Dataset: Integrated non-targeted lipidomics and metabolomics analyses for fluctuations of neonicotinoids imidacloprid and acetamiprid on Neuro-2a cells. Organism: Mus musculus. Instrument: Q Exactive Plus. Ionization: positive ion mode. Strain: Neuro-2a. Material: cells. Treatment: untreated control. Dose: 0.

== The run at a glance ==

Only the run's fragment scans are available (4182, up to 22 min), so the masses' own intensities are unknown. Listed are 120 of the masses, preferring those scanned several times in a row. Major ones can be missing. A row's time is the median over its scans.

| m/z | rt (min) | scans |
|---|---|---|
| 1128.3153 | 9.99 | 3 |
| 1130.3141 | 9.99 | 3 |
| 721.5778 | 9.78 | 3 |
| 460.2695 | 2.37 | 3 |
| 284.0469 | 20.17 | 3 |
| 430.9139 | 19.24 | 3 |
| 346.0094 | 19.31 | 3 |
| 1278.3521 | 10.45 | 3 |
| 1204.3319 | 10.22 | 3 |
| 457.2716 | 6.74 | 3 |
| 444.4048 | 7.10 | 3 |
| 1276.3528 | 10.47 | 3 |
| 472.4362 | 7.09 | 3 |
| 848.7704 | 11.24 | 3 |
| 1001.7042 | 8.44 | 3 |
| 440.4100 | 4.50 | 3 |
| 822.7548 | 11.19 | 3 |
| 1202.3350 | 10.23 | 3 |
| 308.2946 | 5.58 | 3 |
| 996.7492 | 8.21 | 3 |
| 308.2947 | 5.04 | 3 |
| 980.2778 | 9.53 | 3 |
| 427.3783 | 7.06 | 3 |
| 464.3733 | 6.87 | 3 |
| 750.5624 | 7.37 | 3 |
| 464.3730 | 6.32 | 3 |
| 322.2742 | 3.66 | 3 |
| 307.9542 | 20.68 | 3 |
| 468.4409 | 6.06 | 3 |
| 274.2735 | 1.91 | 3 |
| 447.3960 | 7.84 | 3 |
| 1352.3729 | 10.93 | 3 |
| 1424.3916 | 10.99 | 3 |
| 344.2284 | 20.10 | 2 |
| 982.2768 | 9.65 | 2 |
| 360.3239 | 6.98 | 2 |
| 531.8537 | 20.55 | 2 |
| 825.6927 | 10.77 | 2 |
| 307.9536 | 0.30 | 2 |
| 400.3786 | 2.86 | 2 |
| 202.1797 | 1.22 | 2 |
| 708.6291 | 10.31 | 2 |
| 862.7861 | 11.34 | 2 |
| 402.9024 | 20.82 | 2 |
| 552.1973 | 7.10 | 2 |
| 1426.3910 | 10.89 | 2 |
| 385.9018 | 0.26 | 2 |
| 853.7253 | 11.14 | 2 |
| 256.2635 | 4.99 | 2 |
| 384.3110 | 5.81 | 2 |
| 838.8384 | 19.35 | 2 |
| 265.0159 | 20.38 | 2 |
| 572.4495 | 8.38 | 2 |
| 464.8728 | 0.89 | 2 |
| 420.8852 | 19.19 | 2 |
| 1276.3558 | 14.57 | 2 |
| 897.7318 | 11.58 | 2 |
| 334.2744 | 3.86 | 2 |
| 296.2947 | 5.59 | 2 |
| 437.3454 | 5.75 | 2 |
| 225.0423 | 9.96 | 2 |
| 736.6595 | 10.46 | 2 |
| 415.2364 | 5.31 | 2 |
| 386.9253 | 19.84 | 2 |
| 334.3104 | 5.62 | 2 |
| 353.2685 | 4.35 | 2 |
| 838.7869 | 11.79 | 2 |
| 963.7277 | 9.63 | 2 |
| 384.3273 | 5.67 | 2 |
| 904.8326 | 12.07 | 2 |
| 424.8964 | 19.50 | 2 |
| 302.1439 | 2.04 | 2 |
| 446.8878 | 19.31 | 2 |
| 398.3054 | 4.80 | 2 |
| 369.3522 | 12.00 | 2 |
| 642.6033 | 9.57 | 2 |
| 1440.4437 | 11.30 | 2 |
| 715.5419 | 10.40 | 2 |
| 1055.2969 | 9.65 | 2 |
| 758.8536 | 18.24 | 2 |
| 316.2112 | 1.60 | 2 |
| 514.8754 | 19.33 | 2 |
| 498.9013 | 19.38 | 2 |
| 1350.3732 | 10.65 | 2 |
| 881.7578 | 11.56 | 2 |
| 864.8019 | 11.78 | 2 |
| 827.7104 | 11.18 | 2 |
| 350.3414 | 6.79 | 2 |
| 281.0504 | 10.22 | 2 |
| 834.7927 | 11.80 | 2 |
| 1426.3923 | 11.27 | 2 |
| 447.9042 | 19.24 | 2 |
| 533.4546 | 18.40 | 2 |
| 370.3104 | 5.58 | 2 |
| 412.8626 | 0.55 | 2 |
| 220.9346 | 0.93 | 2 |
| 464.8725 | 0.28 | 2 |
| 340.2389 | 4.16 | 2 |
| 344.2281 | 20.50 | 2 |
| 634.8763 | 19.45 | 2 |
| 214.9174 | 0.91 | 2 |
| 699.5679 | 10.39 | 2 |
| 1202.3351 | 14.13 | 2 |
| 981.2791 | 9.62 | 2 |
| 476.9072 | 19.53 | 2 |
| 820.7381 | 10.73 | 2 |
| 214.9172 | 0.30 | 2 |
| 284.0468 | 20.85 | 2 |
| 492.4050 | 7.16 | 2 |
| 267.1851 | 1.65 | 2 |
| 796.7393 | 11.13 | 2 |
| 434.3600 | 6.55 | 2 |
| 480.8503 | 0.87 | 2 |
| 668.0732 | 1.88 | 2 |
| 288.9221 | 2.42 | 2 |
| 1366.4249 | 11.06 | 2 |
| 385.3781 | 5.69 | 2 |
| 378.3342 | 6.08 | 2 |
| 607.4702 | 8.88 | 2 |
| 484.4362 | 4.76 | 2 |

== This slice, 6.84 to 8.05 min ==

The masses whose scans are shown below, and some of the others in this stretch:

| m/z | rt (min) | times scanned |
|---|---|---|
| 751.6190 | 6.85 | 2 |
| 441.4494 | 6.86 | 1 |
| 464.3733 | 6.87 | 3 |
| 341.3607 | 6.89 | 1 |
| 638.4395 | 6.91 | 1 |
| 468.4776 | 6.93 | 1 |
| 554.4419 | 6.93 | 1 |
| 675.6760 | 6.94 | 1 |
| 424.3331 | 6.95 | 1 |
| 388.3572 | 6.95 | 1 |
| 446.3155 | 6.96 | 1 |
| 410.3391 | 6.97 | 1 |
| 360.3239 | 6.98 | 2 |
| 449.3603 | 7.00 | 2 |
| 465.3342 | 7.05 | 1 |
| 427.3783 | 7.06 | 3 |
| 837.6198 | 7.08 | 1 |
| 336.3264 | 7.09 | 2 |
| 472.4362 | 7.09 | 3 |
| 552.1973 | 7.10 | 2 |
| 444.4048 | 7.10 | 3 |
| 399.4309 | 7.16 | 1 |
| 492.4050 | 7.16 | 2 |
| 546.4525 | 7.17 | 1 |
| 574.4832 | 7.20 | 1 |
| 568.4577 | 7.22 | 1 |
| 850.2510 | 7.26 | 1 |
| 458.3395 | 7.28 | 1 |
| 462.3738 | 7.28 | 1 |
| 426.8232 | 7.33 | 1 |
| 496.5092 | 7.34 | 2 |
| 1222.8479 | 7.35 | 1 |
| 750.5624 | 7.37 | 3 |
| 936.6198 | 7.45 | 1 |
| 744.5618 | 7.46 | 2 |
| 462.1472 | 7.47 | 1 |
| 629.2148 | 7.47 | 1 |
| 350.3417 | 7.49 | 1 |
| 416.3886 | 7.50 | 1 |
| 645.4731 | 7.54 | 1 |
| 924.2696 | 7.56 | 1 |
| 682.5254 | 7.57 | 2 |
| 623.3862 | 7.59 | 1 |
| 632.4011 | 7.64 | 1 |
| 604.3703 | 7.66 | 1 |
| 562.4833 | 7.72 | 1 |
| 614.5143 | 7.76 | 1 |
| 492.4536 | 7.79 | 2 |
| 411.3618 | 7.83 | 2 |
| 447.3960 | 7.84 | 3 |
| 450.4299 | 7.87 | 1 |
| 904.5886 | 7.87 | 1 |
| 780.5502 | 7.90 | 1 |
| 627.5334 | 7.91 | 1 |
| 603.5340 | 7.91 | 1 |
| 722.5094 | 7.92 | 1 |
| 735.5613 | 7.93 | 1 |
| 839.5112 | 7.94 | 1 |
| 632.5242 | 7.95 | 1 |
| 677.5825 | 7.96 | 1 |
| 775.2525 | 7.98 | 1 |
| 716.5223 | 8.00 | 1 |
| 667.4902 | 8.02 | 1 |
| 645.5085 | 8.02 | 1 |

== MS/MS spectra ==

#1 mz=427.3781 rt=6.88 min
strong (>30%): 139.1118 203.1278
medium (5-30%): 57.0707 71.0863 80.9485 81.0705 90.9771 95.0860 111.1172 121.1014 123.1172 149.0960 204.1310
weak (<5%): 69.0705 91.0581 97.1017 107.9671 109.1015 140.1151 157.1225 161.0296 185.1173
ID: Ion C26H51O4+, likely [M+H]+ of C26H50O4; structure open. Estimated probability 0.95. Likely class: Fatty Acyls.
Chance of each structure for C26H50O4 [M+H]+:
bis (2ethylhexyl) sebacate, CCCCC(CC)COC(=O)CCCCCCCCC(=O)OCC(CC)CCCC, p=11%
Dioctyl sebacate, CCCCCCCCOC(=O)CCCCCCCCC(=O)OCCCCCCCC, p=8%
not listed, p=81%
Assigned peaks:
m/z 57.0707 C4H9+
m/z 71.0863 C5H11+
m/z 81.0705 C6H9+
m/z 95.0860 C7H11+
m/z 97.1017 C7H13+
m/z 109.1015 C8H13+
m/z 111.1172 C8H15+
m/z 121.1014 C9H13+
m/z 139.1118 C9H15O+
m/z 149.0960 C10H13O+
m/z 185.1173 C10H17O3+
m/z 203.1278 C10H19O4+

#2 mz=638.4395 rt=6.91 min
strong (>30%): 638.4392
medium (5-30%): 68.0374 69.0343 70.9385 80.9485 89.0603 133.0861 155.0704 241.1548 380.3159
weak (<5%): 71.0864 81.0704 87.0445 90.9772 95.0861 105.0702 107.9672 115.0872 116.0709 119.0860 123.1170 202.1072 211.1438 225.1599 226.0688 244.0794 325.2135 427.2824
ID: Small ions: 119.0860 C9H11+, 116.0709 C5H10NO2+, 115.0872 C5H11N2O+, 105.0702 C8H9+, 95.0861 C7H11+, 89.0603 C4H9O2+, 87.0445 C4H7O2+, 81.0704 C6H9+, 71.0864 C5H11+, 69.0343 C4H5O+. Formula: undetermined. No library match.

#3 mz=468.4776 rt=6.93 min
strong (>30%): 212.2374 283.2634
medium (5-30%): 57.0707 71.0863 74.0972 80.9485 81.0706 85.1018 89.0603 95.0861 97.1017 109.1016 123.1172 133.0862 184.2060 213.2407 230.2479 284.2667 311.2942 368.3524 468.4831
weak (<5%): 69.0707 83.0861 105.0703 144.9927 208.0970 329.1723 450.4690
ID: Ion C30H62NO2+; neutral C30H61NO2, RDBE 1; structure open.
Assigned peaks:
m/z 57.0707 C4H9+
m/z 71.0863 C5H11+
m/z 74.0972 C4H12N+
m/z 81.0706 C6H9+
m/z 83.0861 C6H11+
m/z 85.1018 C6H13+
m/z 95.0861 C7H11+
m/z 97.1017 C7H13+
m/z 105.0703 C8H9+
m/z 109.1016 C8H13+
m/z 184.2060 C12H26N+
m/z 212.2374 C14H30N+
m/z 230.2479 C14H32NO+
m/z 283.2634 C18H35O2+
m/z 311.2942 C20H39O2+
m/z 368.3524 C23H46NO2+
m/z 450.4690 C30H60NO+
m/z 468.4831 C30H62NO2+ precursor

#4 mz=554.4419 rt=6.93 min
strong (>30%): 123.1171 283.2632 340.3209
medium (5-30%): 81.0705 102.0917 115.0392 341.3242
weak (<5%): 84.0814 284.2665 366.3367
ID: The ion is C32H60NO6+. Estimated probability 0.96. Likely class: Fatty Acyls.
Assigned peaks:
m/z 81.0705 C6H9+
m/z 102.0917 C5H12NO+
m/z 115.0392 C5H7O3+
m/z 283.2632 C18H35O2+
m/z 340.3209 C21H42NO2+
m/z 366.3367 C23H44NO2+

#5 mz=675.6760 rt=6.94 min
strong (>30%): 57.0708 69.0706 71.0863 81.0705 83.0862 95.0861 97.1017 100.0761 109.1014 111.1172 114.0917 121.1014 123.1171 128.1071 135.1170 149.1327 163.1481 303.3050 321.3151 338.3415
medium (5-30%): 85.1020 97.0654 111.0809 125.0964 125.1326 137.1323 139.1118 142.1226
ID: The ion is C44H87N2O2+. Estimated probability 0.99.
Assigned peaks:
m/z 57.0708 C4H9+
m/z 69.0706 C5H9+
m/z 71.0863 C5H11+
m/z 81.0705 C6H9+
m/z 83.0862 C6H11+
m/z 85.1020 C6H13+
m/z 95.0861 C7H11+
m/z 97.0654 C6H9O+
m/z 97.1017 C7H13+
m/z 100.0761 C5H10NO+
m/z 109.1014 C8H13+
m/z 111.0809 C7H11O+
m/z 111.1172 C8H15+
m/z 114.0917 C6H12NO+
m/z 121.1014 C9H13+
m/z 125.0964 C8H13O+
m/z 125.1326 C9H17+
m/z 128.1071 C7H14NO+
m/z 135.1170 C10H15+
m/z 137.1323 C10H17+
m/z 139.1118 C9H15O+
m/z 142.1226 C8H16NO+
m/z 149.1327 C11H17+
m/z 163.1481 C12H19+
m/z 303.3050 C22H39+
m/z 321.3151 C22H41O+
m/z 338.3415 C22H44NO+

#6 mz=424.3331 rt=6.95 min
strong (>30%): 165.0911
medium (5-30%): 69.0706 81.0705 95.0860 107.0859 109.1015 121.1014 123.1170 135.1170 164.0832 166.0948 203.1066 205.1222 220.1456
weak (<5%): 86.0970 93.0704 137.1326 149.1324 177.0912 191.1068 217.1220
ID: The ion is best explained as C29H44O2+.
Assigned peaks:
m/z 69.0706 C5H9+
m/z 81.0705 C6H9+
m/z 95.0860 C7H11+
m/z 107.0859 C8H11+
m/z 109.1015 C8H13+
m/z 121.1014 C9H13+
m/z 135.1170 C10H15+
m/z 137.1326 C10H17+
m/z 149.1324 C11H17+
m/z 164.0832 C10H12O2+•
m/z 165.0911 C10H13O2+
m/z 191.1068 C12H15O2+
m/z 203.1066 C13H15O2+
m/z 205.1222 C13H17O2+

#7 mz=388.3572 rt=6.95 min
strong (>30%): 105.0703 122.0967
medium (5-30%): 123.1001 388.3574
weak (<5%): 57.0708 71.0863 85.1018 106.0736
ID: C26H45NO, [M+H]+, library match (level 2). SMILES CCCCCCCCCCCCCCCCCC(=O)NCCc1ccccc1 Chain, branch and double-bond positions are not determined.
Assigned peaks:
m/z 57.0708 C4H9+
m/z 71.0863 C5H11+
m/z 85.1018 C6H13+
m/z 105.0703 C8H9+
m/z 122.0967 C8H12N+
m/z 388.3574 C26H46NO+ precursor

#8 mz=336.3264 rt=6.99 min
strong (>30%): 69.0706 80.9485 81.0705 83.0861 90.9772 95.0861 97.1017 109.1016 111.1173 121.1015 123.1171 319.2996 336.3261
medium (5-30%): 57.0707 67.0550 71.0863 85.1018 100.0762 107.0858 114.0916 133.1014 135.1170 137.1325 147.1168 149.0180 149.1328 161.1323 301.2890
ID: Best ion formula, uncertain: C22H42NO+. Estimated probability 0.72.
Assigned peaks:
m/z 57.0707 C4H9+
m/z 67.0550 C5H7+
m/z 69.0706 C5H9+
m/z 71.0863 C5H11+
m/z 81.0705 C6H9+
m/z 83.0861 C6H11+
m/z 85.1018 C6H13+
m/z 95.0861 C7H11+
m/z 97.1017 C7H13+
m/z 100.0762 C5H10NO+
m/z 107.0858 C8H11+
m/z 109.1016 C8H13+
m/z 111.1173 C8H15+
m/z 114.0916 C6H12NO+
m/z 121.1015 C9H13+
m/z 133.1014 C10H13+
m/z 135.1170 C10H15+
m/z 137.1325 C10H17+
m/z 147.1168 C11H15+
m/z 149.1328 C11H17+
m/z 161.1323 C12H17+
m/z 301.2890 C22H37+
m/z 319.2996 C22H39O+
m/z 336.3261 C22H42NO+ precursor

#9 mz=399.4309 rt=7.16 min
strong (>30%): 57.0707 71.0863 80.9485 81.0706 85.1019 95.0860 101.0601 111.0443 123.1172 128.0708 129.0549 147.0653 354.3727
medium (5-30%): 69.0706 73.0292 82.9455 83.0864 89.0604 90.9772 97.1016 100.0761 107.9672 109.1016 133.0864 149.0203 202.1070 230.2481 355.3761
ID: Small ions: 133.0864 C6H13O3+, 129.0549 C6H9O3+, 111.0443 C6H7O2+, 109.1016 C8H13+, 101.0601 C5H9O2+, 100.0761 C5H10NO+, 97.1016 C7H13+, 95.0860 C7H11+, 89.0604 C4H9O2+, 85.1019 C6H13+, 83.0864 C6H11+, 81.0706 C6H9+, 73.0292 C3H5O2+, 71.0863 C5H11+, 69.0706 C5H9+, 57.0707 C4H9+. Formula: undetermined. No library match.

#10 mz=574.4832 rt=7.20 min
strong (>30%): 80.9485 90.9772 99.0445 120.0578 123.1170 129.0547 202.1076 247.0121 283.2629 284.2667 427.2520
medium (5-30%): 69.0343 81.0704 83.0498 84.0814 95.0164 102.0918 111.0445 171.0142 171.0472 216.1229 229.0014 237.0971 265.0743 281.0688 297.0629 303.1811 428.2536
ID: Small ions: 111.0445 C6H7O2+, 102.0918 C5H12NO+, 99.0445 C5H7O2+, 84.0814 C5H10N+, 83.0498 C5H7O+, 81.0704 C6H9+, 69.0343 C4H5O+. Formula: undetermined. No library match.

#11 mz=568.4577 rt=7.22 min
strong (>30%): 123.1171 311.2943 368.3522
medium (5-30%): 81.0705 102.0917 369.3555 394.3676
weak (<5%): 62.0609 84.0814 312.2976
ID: Ion C33H62NO6+, likely [M+H]+ of C33H61NO6; structure open. Estimated probability 0.96.
Chance of each structure for C33H61NO6 [M+H]+:
CCCCCCCCCCCCCCCCCC(=O)OCCN1C(C)(C)CC(OC(=O)CCC(=O)O)CC1(C)C (in silico), p=22%
not listed, p=78%
Assigned peaks:
m/z 81.0705 C6H9+
m/z 102.0917 C5H12NO+
m/z 311.2943 C20H39O2+
m/z 368.3522 C23H46NO2+
m/z 394.3676 C25H48NO2+

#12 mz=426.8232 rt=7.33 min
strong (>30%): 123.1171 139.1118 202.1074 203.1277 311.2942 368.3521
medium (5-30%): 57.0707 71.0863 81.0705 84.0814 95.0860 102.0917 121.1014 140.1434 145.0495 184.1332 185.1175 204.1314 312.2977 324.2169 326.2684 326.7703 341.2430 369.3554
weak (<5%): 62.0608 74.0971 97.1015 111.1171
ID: Small ions: 140.1434 C9H18N+, 121.1014 C9H13+, 102.0917 C5H12NO+, 95.0860 C7H11+, 84.0814 C5H10N+, 81.0705 C6H9+, 71.0863 C5H11+, 57.0707 C4H9+. Formula: undetermined. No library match.

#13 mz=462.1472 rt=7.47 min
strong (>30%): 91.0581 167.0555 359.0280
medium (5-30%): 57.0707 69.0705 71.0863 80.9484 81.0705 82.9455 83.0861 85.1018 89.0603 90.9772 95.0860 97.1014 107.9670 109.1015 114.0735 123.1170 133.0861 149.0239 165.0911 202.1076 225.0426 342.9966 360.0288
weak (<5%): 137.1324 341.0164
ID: Small ions: 109.1015 C8H13+, 97.1014 C7H13+, 95.0860 C7H11+, 89.0603 C4H9O2+, 85.1018 C6H13+, 83.0861 C6H11+, 81.0705 C6H9+, 71.0863 C5H11+, 69.0705 C5H9+, 57.0707 C4H9+. Formula: undetermined. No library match.

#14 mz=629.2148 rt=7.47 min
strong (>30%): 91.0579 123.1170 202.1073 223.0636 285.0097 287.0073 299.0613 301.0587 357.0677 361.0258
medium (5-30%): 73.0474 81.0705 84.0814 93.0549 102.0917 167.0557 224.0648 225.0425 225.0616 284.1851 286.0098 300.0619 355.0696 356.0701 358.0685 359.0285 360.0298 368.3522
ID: Small ions: 102.0917 C5H12NO+, 93.0549 C3H9O3+, 84.0814 C5H10N+, 81.0705 C6H9+. Formula: undetermined. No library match.

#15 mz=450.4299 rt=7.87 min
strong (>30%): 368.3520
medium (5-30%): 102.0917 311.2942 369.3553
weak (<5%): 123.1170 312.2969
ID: The ion is C29H56NO2+. Estimated probability 0.97.
Assigned peaks:
m/z 102.0917 C5H12NO+
m/z 311.2942 C20H39O2+
m/z 368.3520 C23H46NO2+

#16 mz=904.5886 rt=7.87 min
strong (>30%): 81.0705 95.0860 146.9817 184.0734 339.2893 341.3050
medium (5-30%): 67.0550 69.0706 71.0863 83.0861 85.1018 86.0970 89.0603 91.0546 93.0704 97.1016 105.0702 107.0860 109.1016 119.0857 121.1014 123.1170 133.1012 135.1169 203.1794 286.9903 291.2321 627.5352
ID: Small ions: 135.1169 C10H15+, 133.1012 C10H13+, 121.1014 C9H13+, 119.0857 C9H11+, 109.1016 C8H13+, 107.0860 C8H11+, 105.0702 C8H9+, 97.1016 C7H13+, 95.0860 C7H11+, 93.0704 C7H9+, 91.0546 C7H7+, 89.0603 C4H9O2+, 86.0970 C5H12N+, 85.1018 C6H13+, 83.0861 C6H11+, 81.0705 C6H9+, 71.0863 C5H11+, 69.0706 C5H9+, 67.0550 C5H7+. Formula: undetermined. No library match.

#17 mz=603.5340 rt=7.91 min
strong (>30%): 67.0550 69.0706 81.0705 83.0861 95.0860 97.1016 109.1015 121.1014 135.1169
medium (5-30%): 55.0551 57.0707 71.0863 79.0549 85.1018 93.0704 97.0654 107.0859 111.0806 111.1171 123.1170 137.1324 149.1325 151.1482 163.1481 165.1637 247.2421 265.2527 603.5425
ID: The ion is C39H71O4+. Estimated probability 1.00.
Assigned peaks:
m/z 55.0551 C4H7+
m/z 57.0707 C4H9+
m/z 67.0550 C5H7+
m/z 69.0706 C5H9+
m/z 71.0863 C5H11+
m/z 79.0549 C6H7+
m/z 81.0705 C6H9+
m/z 83.0861 C6H11+
m/z 85.1018 C6H13+
m/z 93.0704 C7H9+
m/z 95.0860 C7H11+
m/z 97.0654 C6H9O+
m/z 97.1016 C7H13+
m/z 107.0859 C8H11+
m/z 109.1015 C8H13+
m/z 111.0806 C7H11O+
m/z 111.1171 C8H15+
m/z 121.1014 C9H13+
m/z 135.1169 C10H15+
m/z 137.1324 C10H17+
m/z 149.1325 C11H17+
m/z 151.1482 C11H19+
m/z 163.1481 C12H19+
m/z 165.1637 C12H21+
m/z 247.2421 C18H31+
m/z 265.2527 C18H33O+
m/z 603.5425 C39H71O4+ precursor

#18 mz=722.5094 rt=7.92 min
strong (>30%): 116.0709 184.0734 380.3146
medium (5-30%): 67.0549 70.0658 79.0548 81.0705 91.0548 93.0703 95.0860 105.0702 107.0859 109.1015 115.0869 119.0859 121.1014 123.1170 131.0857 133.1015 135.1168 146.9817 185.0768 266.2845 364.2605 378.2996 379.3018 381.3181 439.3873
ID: Best ion formula, uncertain: C41H73NO7P+. Estimated probability 0.84.
Assigned peaks:
m/z 67.0549 C5H7+
m/z 70.0658 C4H8N+
m/z 79.0548 C6H7+
m/z 81.0705 C6H9+
m/z 91.0548 C7H7+
m/z 93.0703 C7H9+
m/z 95.0860 C7H11+
m/z 105.0702 C8H9+
m/z 107.0859 C8H11+
m/z 109.1015 C8H13+
m/z 116.0709 C5H10NO2+
m/z 119.0859 C9H11+
m/z 121.1014 C9H13+
m/z 131.0857 C10H11+
m/z 133.1015 C10H13+
m/z 135.1168 C10H15+
m/z 184.0734 C5H15NO4P+
m/z 266.2845 C18H36N+
m/z 364.2605 C22H36O4+•
m/z 379.3018 C27H39O+

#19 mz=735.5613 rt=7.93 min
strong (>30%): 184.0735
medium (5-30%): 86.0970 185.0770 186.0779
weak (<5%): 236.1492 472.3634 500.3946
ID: Small ions: 86.0970 C5H12N+. Ranked ion formulas (unconfirmed): C39H80N2O8P+ 0.12. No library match.

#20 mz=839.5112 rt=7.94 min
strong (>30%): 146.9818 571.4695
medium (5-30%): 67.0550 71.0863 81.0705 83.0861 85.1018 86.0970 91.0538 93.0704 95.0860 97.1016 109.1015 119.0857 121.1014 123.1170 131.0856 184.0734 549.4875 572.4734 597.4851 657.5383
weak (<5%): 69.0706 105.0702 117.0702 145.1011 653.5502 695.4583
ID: Small ions: 131.0856 C10H11+, 121.1014 C9H13+, 119.0857 C9H11+, 109.1015 C8H13+, 97.1016 C7H13+, 95.0860 C7H11+, 93.0704 C7H9+, 91.0538 C7H7+, 86.0970 C5H12N+, 85.1018 C6H13+, 83.0861 C6H11+, 81.0705 C6H9+, 71.0863 C5H11+, 67.0550 C5H7+. Formula: undetermined. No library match.

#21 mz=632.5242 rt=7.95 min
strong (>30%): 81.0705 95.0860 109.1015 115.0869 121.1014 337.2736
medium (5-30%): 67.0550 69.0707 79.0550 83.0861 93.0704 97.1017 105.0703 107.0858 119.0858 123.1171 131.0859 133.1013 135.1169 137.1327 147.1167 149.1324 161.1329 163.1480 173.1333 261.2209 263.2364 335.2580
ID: Level 3: DG 18:2_18:3 | C39H66O5 | [M+NH4]+. Double-bond positions are not determined.
Assigned peaks:
m/z 67.0550 C5H7+
m/z 69.0707 C5H9+
m/z 79.0550 C6H7+
m/z 81.0705 C6H9+
m/z 83.0861 C6H11+
m/z 93.0704 C7H9+
m/z 95.0860 C7H11+
m/z 97.1017 C7H13+
m/z 105.0703 C8H9+
m/z 107.0858 C8H11+
m/z 109.1015 C8H13+
m/z 119.0858 C9H11+
m/z 121.1014 C9H13+
m/z 131.0859 C10H11+
m/z 133.1013 C10H13+
m/z 135.1169 C10H15+
m/z 137.1327 C10H17+
m/z 147.1167 C11H15+
m/z 149.1324 C11H17+
m/z 161.1329 C12H17+
m/z 163.1480 C12H19+
m/z 173.1333 C13H17+
m/z 261.2209 C18H29O+
m/z 335.2580 C21H35O3+
m/z 337.2736 C21H37O3+

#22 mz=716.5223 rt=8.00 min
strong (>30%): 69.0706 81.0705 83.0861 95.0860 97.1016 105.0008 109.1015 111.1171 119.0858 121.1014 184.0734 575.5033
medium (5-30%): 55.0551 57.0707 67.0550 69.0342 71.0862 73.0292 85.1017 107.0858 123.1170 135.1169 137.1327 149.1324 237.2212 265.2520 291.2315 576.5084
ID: The ion is C39H75NO8P+. Estimated probability 0.99.
Assigned peaks:
m/z 55.0551 C4H7+
m/z 57.0707 C4H9+
m/z 67.0550 C5H7+
m/z 69.0342 C4H5O+
m/z 69.0706 C5H9+
m/z 71.0862 C5H11+
m/z 73.0292 C3H5O2+
m/z 81.0705 C6H9+
m/z 83.0861 C6H11+
m/z 85.1017 C6H13+
m/z 95.0860 C7H11+
m/z 97.1016 C7H13+
m/z 107.0858 C8H11+
m/z 109.1015 C8H13+
m/z 111.1171 C8H15+
m/z 119.0858 C9H11+
m/z 121.1014 C9H13+
m/z 135.1169 C10H15+
m/z 137.1327 C10H17+
m/z 149.1324 C11H17+
m/z 184.0734 C5H15NO4P+
m/z 237.2212 C16H29O+
m/z 291.2315 C19H31O2+
m/z 575.5033 C37H67O4+

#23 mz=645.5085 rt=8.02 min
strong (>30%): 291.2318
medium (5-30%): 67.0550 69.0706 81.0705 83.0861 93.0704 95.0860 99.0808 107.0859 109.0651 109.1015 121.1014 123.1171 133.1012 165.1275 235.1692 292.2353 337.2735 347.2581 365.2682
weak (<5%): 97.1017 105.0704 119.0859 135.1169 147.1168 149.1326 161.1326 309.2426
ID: Ion C40H69O6+, likely [M+H]+ of C40H68O6; structure open. Estimated probability 0.97.
Assigned peaks:
m/z 67.0550 C5H7+
m/z 69.0706 C5H9+
m/z 81.0705 C6H9+
m/z 83.0861 C6H11+
m/z 93.0704 C7H9+
m/z 95.0860 C7H11+
m/z 97.1017 C7H13+
m/z 99.0808 C6H11O+
m/z 107.0859 C8H11+
m/z 109.0651 C7H9O+
m/z 109.1015 C8H13+
m/z 119.0859 C9H11+
m/z 121.1014 C9H13+
m/z 133.1012 C10H13+
m/z 135.1169 C10H15+
m/z 147.1168 C11H15+
m/z 161.1326 C12H17+
m/z 165.1275 C11H17O+
m/z 235.1692 C15H23O2+
m/z 291.2318 C19H31O2+
m/z 337.2735 C21H37O3+
m/z 347.2581 C22H35O3+
m/z 365.2682 C22H37O4+

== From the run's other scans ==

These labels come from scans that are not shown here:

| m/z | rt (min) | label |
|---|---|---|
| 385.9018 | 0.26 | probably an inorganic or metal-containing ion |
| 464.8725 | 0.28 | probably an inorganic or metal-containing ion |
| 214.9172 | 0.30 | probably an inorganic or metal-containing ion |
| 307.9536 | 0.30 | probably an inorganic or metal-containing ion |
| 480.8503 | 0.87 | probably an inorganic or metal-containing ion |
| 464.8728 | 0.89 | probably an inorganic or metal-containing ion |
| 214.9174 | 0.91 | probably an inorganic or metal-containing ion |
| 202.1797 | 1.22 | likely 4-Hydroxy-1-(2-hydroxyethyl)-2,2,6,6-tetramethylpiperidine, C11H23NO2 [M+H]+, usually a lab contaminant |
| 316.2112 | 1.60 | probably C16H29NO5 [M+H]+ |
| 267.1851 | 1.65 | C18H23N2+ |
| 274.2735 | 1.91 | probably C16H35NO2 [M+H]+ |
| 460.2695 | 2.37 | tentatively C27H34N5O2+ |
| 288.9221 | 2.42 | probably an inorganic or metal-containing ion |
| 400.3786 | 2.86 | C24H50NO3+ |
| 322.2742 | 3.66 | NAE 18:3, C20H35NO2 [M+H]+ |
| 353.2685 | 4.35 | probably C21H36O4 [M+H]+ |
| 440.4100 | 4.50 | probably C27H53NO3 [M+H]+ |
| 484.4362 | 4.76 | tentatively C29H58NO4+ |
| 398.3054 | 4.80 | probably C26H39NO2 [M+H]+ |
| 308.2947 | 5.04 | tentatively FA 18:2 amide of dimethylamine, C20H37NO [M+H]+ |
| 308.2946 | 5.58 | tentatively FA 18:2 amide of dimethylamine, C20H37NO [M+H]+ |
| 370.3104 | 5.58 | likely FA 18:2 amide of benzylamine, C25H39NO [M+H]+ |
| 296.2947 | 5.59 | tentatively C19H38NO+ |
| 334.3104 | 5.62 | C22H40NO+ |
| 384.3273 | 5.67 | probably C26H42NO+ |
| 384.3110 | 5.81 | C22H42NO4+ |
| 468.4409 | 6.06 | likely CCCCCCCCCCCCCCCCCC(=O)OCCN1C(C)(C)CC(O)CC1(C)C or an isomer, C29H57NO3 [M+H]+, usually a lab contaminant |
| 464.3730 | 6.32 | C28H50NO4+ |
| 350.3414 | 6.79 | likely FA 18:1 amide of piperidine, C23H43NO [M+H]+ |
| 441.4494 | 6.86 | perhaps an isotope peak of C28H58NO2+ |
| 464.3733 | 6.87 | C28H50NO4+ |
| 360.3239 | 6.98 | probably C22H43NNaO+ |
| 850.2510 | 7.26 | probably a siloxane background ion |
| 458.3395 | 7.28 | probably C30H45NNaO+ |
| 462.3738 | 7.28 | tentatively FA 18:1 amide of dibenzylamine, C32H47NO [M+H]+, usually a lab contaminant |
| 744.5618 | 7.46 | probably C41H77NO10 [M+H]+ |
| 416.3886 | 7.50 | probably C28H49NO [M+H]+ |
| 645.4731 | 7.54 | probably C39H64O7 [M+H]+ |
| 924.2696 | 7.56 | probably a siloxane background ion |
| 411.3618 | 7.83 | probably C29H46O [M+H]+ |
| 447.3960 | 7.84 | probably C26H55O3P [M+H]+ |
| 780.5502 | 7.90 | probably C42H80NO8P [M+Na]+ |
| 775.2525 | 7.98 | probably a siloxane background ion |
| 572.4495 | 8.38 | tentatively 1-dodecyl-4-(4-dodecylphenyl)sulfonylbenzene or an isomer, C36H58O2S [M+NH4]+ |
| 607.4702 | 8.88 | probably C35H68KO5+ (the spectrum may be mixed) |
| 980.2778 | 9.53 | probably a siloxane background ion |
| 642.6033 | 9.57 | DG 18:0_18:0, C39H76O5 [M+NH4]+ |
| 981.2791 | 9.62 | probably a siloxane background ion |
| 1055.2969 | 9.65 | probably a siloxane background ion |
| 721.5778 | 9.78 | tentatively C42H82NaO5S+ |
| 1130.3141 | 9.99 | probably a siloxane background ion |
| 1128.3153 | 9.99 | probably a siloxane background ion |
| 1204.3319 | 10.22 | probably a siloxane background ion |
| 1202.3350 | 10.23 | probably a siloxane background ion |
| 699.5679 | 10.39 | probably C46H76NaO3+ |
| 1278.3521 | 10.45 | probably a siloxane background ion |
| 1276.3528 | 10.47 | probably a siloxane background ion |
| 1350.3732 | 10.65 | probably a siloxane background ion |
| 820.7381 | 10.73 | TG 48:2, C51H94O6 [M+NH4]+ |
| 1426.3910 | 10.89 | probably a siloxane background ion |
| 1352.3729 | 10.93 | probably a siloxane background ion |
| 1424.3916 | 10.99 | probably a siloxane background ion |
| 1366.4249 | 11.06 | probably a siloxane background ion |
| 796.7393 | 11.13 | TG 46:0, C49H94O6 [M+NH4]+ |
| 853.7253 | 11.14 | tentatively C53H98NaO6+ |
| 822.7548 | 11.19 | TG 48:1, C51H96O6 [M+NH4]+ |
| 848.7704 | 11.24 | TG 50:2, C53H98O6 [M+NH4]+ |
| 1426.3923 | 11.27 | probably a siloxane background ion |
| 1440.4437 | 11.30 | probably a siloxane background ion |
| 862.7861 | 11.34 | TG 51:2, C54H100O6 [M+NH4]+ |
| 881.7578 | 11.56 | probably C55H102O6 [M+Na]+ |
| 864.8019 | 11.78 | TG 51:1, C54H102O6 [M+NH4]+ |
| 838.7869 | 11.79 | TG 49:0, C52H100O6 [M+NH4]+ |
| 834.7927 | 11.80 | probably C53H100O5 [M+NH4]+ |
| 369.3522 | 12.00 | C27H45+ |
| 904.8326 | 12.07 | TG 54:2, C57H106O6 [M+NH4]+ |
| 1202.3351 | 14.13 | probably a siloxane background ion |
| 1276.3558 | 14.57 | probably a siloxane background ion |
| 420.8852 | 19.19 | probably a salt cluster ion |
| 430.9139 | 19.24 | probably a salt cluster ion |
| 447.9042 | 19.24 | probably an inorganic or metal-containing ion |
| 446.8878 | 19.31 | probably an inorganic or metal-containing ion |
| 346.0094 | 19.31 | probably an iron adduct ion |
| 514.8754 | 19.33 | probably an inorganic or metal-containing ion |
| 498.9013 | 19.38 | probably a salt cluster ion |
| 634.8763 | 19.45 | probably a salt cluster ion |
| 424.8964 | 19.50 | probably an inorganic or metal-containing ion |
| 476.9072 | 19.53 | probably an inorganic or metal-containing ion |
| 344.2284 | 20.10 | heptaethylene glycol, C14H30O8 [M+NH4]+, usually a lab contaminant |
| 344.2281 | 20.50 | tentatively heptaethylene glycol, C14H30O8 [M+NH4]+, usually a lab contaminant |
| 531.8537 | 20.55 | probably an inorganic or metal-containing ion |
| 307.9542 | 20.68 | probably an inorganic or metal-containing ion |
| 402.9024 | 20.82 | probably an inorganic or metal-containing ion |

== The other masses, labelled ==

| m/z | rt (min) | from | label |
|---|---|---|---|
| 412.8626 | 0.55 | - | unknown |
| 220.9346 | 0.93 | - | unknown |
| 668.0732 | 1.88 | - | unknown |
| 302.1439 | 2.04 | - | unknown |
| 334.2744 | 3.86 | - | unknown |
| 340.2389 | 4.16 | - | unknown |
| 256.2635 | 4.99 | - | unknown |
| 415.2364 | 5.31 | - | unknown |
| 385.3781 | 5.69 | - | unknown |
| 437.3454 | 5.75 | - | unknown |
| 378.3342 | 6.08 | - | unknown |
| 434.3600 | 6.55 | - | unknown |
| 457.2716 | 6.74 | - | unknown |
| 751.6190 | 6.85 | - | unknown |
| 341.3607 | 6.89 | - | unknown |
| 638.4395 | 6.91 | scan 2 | unknown |
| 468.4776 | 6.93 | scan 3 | C30H62NO2+ |
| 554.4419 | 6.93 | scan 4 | C32H60NO6+ |
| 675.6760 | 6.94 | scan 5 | C44H87N2O2+ |
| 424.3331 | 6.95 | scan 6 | C29H44O2+ |
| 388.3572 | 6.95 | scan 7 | putatively CCCCCCCCCCCCCCCCCC(=O)NCCc1ccccc1 or an isomer, C26H45NO [M+H]+ |
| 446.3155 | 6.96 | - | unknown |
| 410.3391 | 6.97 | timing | probably [M+Na]+ of the molecule that gives 388.3572 (putatively CCCCCCCCCCCCCCCCCC(=O)NCCc1ccccc1 or an isomer) |
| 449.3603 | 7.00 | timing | probably [M+Na]+ of the molecule that gives 427.3783 (C26H50O4) |
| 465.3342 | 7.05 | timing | probably [M+K]+ of the molecule that gives 427.3783 (C26H50O4) |
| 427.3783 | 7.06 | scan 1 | probably C26H50O4 [M+H]+ |
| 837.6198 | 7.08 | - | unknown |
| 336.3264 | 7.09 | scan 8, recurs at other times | tentatively C22H42NO+ (perhaps background, or a peak's tail) |
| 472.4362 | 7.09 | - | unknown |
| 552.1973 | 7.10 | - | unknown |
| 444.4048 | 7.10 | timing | probably [M+NH4]+ of the molecule that gives 427.3783 (C26H50O4) |
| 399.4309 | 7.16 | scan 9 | unknown |
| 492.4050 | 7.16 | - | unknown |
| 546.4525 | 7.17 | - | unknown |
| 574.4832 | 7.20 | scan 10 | unknown |
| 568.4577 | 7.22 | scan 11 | probably C33H61NO6 [M+H]+ |
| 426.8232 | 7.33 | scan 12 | unknown |
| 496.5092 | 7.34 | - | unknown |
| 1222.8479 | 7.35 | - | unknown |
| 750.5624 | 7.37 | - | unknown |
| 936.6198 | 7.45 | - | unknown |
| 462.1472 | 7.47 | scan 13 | unknown |
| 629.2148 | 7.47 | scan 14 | unknown |
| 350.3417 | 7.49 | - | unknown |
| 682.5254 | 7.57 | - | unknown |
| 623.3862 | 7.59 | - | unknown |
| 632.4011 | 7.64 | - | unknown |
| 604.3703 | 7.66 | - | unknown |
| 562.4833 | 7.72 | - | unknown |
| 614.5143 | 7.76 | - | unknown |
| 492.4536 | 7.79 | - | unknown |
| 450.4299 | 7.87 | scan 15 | C29H56NO2+ |
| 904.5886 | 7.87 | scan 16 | unknown |
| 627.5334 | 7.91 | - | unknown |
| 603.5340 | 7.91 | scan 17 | C39H71O4+ |
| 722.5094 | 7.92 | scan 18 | tentatively C41H73NO7P+ |
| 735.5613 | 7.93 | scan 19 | unknown |
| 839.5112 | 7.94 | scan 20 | unknown |
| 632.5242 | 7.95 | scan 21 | DG 18:2_18:3, C39H66O5 [M+NH4]+ |
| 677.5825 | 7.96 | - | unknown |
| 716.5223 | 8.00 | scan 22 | C39H75NO8P+ |
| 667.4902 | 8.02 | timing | probably [M+Na]+ of the molecule that gives 645.5085 (C40H68O6) |
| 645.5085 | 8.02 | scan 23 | probably C40H68O6 [M+H]+ |
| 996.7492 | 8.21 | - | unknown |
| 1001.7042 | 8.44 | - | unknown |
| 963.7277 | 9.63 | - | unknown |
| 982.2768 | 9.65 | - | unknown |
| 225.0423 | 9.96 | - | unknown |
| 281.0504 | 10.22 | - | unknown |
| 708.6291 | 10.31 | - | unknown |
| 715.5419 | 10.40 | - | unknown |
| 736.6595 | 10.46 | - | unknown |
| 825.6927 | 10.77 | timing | probably [M+Na]+ of the molecule that gives 820.7381 (TG 48:2) |
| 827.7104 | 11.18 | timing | probably [M+Na]+ of the molecule that gives 822.7548 (TG 48:1) |
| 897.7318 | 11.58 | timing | probably [M+K]+ of the molecule that gives 881.7578 (C55H102O6) |
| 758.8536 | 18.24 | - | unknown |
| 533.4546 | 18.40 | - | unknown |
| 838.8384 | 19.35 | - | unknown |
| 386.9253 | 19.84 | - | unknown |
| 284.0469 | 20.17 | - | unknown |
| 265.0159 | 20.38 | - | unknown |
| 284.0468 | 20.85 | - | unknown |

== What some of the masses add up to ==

- At 6.95 min, 2 masses probably come from one molecule, putatively CCCCCCCCCCCCCCCCCC(=O)NCCc1ccccc1 or an isomer (C26H45NO): 388.3572 [M+H]+ and 410.3391 [M+Na]+.
- At 7.06 min, 4 masses probably come from one molecule, C26H50O4: 427.3783 [M+H]+, 449.3603 [M+Na]+, 444.4048 [M+NH4]+ and 465.3342 [M+K]+.
- At 8.02 min, 2 masses probably come from one molecule, C40H68O6: 645.5085 [M+H]+ and 667.4902 [M+Na]+.
- At 10.73 min, 2 masses probably come from one molecule, TG 48:2 (C51H94O6): 820.7381 [M+NH4]+ and 825.6927 [M+Na]+.
- At 11.19 min, 2 masses probably come from one molecule, TG 48:1 (C51H96O6): 822.7548 [M+NH4]+ and 827.7104 [M+Na]+.
- At 11.56 min, 2 masses probably come from one molecule, C55H102O6: 881.7578 [M+Na]+ and 897.7318 [M+K]+.